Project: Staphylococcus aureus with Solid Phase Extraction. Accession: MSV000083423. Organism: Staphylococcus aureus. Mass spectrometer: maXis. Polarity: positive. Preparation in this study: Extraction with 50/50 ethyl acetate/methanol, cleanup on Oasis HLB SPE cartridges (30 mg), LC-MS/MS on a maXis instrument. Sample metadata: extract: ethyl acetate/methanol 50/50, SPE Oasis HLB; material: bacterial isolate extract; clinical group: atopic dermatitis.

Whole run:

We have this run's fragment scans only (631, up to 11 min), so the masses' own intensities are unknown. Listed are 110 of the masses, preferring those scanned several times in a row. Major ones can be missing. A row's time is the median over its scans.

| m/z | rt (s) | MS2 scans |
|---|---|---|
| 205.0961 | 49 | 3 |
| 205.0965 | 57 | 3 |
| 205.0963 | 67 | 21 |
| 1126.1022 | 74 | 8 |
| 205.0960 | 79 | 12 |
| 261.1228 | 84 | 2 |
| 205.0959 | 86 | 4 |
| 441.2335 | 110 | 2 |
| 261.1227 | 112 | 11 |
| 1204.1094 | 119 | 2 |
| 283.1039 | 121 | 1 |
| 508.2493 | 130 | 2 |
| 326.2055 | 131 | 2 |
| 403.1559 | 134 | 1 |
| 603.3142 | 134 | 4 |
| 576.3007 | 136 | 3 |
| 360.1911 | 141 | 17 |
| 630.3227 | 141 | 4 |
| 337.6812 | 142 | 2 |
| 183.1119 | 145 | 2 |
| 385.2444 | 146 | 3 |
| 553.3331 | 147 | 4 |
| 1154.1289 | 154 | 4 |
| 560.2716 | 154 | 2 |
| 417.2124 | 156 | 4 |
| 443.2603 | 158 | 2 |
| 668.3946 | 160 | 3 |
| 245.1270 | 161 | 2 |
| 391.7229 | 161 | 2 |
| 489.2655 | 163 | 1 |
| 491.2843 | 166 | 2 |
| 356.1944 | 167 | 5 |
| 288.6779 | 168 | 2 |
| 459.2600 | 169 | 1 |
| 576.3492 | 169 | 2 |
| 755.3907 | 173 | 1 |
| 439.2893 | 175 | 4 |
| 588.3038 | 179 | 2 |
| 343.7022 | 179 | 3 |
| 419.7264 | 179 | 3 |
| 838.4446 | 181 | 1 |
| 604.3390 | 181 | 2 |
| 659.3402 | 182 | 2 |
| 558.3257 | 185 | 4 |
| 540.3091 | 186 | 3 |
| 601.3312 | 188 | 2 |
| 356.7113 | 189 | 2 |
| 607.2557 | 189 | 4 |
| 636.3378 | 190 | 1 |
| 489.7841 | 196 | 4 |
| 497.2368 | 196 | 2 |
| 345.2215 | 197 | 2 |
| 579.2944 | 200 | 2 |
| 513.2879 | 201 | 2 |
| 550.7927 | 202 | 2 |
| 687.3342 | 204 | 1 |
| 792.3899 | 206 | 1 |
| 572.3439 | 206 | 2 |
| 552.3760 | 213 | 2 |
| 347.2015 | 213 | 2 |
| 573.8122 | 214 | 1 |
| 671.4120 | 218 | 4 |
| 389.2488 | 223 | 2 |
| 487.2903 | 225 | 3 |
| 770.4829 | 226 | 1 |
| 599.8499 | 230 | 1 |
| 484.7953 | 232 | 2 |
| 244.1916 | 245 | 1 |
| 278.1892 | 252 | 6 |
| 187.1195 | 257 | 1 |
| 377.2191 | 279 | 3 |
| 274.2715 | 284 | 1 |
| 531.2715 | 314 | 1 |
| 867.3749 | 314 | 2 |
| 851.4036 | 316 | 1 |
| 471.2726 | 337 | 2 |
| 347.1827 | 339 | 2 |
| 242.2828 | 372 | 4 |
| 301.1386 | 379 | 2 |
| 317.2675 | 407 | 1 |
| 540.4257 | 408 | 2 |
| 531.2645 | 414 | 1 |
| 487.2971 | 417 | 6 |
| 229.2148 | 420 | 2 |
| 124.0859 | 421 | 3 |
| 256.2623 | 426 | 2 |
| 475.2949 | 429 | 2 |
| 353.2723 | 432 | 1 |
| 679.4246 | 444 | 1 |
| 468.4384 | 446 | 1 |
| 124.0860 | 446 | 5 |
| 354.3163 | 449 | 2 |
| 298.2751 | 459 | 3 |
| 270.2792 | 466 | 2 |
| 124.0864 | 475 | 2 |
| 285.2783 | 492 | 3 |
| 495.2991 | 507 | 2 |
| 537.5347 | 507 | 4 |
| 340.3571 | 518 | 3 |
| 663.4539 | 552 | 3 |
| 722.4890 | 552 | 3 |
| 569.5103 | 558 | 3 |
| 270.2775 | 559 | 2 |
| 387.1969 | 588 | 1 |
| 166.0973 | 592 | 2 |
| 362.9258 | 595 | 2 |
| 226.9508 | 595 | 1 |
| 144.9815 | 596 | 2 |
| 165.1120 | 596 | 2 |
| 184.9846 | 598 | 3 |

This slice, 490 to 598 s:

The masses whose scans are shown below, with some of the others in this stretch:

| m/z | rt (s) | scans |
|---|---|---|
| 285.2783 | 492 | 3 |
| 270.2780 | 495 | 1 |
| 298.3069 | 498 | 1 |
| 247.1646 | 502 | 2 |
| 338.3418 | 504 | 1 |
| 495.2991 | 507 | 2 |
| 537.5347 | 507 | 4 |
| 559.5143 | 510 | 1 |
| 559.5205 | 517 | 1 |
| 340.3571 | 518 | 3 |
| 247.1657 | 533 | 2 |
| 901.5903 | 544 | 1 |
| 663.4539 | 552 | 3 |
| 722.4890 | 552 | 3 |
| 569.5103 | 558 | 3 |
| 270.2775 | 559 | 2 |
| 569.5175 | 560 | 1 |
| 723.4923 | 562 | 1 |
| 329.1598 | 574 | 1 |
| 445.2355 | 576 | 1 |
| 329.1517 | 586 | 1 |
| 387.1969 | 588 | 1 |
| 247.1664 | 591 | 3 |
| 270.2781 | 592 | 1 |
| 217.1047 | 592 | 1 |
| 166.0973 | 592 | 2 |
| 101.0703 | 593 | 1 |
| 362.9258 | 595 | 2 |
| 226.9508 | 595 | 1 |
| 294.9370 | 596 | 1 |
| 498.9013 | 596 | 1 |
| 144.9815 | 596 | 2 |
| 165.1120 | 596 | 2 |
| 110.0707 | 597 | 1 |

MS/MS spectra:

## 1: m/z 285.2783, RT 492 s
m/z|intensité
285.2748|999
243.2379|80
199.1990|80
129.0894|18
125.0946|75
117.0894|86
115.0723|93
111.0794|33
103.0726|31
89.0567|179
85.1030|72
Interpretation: Ion formula C18H37O2+; adduct and structure open.

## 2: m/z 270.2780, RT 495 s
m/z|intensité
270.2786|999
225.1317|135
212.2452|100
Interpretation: Ion formula probably C17H36NO+. A better scan would help confirm this.

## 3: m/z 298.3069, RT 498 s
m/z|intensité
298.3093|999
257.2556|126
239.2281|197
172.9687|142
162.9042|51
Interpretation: Ion formula probably C19H40NO+. A better scan would help confirm this.

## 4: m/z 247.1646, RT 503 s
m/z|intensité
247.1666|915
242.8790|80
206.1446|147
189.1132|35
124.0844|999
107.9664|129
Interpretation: Ion formula C12H19N6+; adduct and structure open. A better scan would help confirm this. Much of the strong signal is not assigned to this ion.

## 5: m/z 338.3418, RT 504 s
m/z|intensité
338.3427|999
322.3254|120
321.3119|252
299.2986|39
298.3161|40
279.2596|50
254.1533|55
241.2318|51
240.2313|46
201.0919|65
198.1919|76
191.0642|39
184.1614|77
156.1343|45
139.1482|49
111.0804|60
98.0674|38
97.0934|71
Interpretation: Ion formula probably C22H44NO+.

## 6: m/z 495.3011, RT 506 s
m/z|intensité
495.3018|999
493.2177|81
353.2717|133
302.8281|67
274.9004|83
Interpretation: Ion formula C29H45NaO3P+; adduct and structure open. Another ion of the same compound would help confirm this.

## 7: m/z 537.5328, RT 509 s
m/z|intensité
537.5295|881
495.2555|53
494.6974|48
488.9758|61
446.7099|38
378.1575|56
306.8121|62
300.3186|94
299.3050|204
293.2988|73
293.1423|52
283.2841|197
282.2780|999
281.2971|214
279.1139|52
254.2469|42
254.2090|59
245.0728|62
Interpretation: [M+H]+ of C34H68N2O2; a weak lead is N-[2-(hexadecanoylamino)ethyl]hexadecanamide, CCCCCCCCCCCCCCCC(=O)NCCNC(=O)CCCCCCCCCCCCCCC or something close to it.
Peaks: 254.2090 C15H28NO2+; 254.2469 C16H32NO+; 281.2971 C18H37N2+; 282.2780 C18H36NO+; 299.3050 C18H39N2O+; 537.5295 C34H69N2O2+ (precursor)

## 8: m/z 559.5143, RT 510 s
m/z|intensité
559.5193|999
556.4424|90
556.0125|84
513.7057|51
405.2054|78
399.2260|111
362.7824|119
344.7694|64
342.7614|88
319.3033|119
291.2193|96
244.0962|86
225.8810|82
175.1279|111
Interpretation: Comes out with scan 7, and together they fit one molecule, C34H68N2O2, as [M+H]+ there and [M+Na]+ here. The ion is then C34H68N2NaO2+.

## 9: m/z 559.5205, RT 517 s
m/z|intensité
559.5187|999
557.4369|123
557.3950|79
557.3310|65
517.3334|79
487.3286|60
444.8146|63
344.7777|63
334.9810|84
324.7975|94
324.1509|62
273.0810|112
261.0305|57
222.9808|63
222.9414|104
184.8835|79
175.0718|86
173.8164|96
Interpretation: Ion formula probably C34H68N2NaO2+. Another ion of the same compound would help confirm this.

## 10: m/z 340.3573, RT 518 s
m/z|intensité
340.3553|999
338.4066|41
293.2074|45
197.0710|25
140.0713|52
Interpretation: Ion formula probably C22H46NO+. A better scan would help confirm this.

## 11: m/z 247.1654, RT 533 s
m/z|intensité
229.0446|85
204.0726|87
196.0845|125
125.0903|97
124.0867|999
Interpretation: Ion formula probably C12H19N6+. A better scan would help confirm this.
Peaks: 124.0867 C6H10N3+

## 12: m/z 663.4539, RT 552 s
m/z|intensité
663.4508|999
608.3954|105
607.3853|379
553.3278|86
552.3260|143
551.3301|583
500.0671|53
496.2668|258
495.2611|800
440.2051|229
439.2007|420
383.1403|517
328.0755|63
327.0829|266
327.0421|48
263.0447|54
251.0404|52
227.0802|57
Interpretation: Ion formula C42H64O4P+; adduct and structure open. Likely class: Organic phosphoric acids and derivatives.
Peaks: 227.0802 C11H16O3P+; 263.0447 C13H12O4P+; 383.1403 C22H24O4P+; 439.2007 C26H32O4P+; 495.2611 C30H40O4P+; 551.3301 C34H48O4P+; 607.3853 C38H56O4P+; 663.4508 C42H64O4P+ (precursor)

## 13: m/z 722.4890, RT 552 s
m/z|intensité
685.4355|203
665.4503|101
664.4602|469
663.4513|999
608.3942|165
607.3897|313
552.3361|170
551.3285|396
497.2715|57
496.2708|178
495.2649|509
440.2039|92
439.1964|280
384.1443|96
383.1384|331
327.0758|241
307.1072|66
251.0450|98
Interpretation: Ion formula probably C44H69NO5P+.
Peaks: 251.0450 C12H12O4P+; 495.2649 C30H40O4P+; 551.3285 C34H48O4P+; 607.3897 C38H56O4P+; 663.4513 C42H64O4P+

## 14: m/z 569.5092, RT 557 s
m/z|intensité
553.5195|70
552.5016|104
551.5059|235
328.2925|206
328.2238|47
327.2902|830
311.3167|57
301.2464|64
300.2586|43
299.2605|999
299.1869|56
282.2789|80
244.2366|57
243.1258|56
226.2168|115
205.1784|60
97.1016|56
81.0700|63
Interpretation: Ion formula C35H69O5+; adduct and structure open.

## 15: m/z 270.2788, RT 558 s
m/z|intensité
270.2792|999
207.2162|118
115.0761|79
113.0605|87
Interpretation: Ion formula probably C17H36NO+. A better scan would help confirm this.

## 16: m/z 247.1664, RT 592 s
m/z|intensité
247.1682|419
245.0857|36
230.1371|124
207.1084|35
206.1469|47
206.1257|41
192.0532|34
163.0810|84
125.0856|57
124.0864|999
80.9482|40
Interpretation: Ion formula probably C12H19N6+. A better scan would help confirm this.
Peaks: 124.0864 C6H10N3+; 230.1371 C12H16N5+; 247.1682 C12H19N6+ (precursor)

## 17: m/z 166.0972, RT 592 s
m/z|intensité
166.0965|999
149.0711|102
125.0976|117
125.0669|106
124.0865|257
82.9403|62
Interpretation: Ion formula probably C8H12N3O+.
Peaks: 124.0865 C6H10N3+; 149.0711 C8H9N2O+; 166.0965 C8H12N3O+ (precursor)

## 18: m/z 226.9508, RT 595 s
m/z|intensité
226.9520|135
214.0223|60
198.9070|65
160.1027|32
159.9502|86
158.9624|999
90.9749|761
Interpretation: Reads as salt cluster ion. A better scan would help confirm this.

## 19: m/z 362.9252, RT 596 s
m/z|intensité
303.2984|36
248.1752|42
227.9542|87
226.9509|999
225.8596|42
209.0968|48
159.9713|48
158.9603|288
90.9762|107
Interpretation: Reads as salt cluster ion.

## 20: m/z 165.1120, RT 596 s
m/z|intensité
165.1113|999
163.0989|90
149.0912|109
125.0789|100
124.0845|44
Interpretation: Ion formula C8H13N4+; adduct and structure open. A better scan would help confirm this.

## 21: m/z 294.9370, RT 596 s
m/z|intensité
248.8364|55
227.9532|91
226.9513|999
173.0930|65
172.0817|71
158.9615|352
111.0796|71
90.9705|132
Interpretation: Reads as salt cluster ion. A better scan would help confirm this.

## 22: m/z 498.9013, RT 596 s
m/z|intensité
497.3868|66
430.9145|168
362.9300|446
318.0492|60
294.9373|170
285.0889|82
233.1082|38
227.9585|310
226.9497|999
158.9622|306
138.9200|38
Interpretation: Reads as salt cluster ion.

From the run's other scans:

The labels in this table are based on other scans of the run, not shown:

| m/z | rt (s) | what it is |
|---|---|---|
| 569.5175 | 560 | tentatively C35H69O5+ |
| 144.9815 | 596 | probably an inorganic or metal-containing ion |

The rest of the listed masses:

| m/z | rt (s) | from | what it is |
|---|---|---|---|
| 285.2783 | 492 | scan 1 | probably C18H37O2+ |
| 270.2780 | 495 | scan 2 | tentatively C17H36NO+ |
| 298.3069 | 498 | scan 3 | tentatively C19H40NO+ |
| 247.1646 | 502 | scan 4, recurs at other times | probably C12H19N6+ (the spectrum may be mixed) (perhaps background, or a peak's tail) |
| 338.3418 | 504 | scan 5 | tentatively C22H44NO+ |
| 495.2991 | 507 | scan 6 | probably C29H45NaO3P+ |
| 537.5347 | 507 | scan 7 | tentatively N-[2-(hexadecanoylamino)ethyl]hexadecanamide or an isomer, C34H68N2O2 [M+H]+, usually a lab contaminant |
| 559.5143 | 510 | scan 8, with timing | probably [M+Na]+ of the molecule that gives 537.5347 (tentatively N-[2-(hexadecanoylamino)ethyl]hexadecanamide or an isomer), usually a lab contaminant |
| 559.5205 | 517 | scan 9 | tentatively C34H68N2NaO2+ |
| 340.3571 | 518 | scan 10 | tentatively C22H46NO+ |
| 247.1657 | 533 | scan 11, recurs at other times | tentatively C12H19N6+ (perhaps background, or a peak's tail) |
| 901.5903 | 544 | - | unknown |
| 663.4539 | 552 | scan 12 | C42H64O4P+ |
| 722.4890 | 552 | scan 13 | tentatively C44H69NO5P+ |
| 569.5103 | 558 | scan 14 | probably C35H69O5+ |
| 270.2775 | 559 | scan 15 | tentatively C17H36NO+ |
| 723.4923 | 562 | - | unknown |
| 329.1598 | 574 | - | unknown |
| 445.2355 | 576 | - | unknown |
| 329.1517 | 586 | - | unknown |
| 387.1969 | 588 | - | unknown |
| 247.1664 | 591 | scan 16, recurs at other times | tentatively C12H19N6+ (perhaps background, or a peak's tail) |
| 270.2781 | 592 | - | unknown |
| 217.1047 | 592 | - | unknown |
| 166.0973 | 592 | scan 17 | tentatively C8H12N3O+ |
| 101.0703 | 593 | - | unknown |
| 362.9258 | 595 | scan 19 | probably a salt cluster ion |
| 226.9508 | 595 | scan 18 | probably a salt cluster ion |
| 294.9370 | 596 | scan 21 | probably a salt cluster ion |
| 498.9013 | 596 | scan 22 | probably a salt cluster ion |
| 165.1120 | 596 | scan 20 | probably C8H13N4+ |
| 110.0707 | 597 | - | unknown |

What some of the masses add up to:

- At 507 s, 2 masses probably come from one molecule, tentatively N-[2-(hexadecanoylamino)ethyl]hexadecanamide or an isomer (C34H68N2O2), usually a lab contaminant: 537.5347 [M+H]+ and 559.5143 [M+Na]+.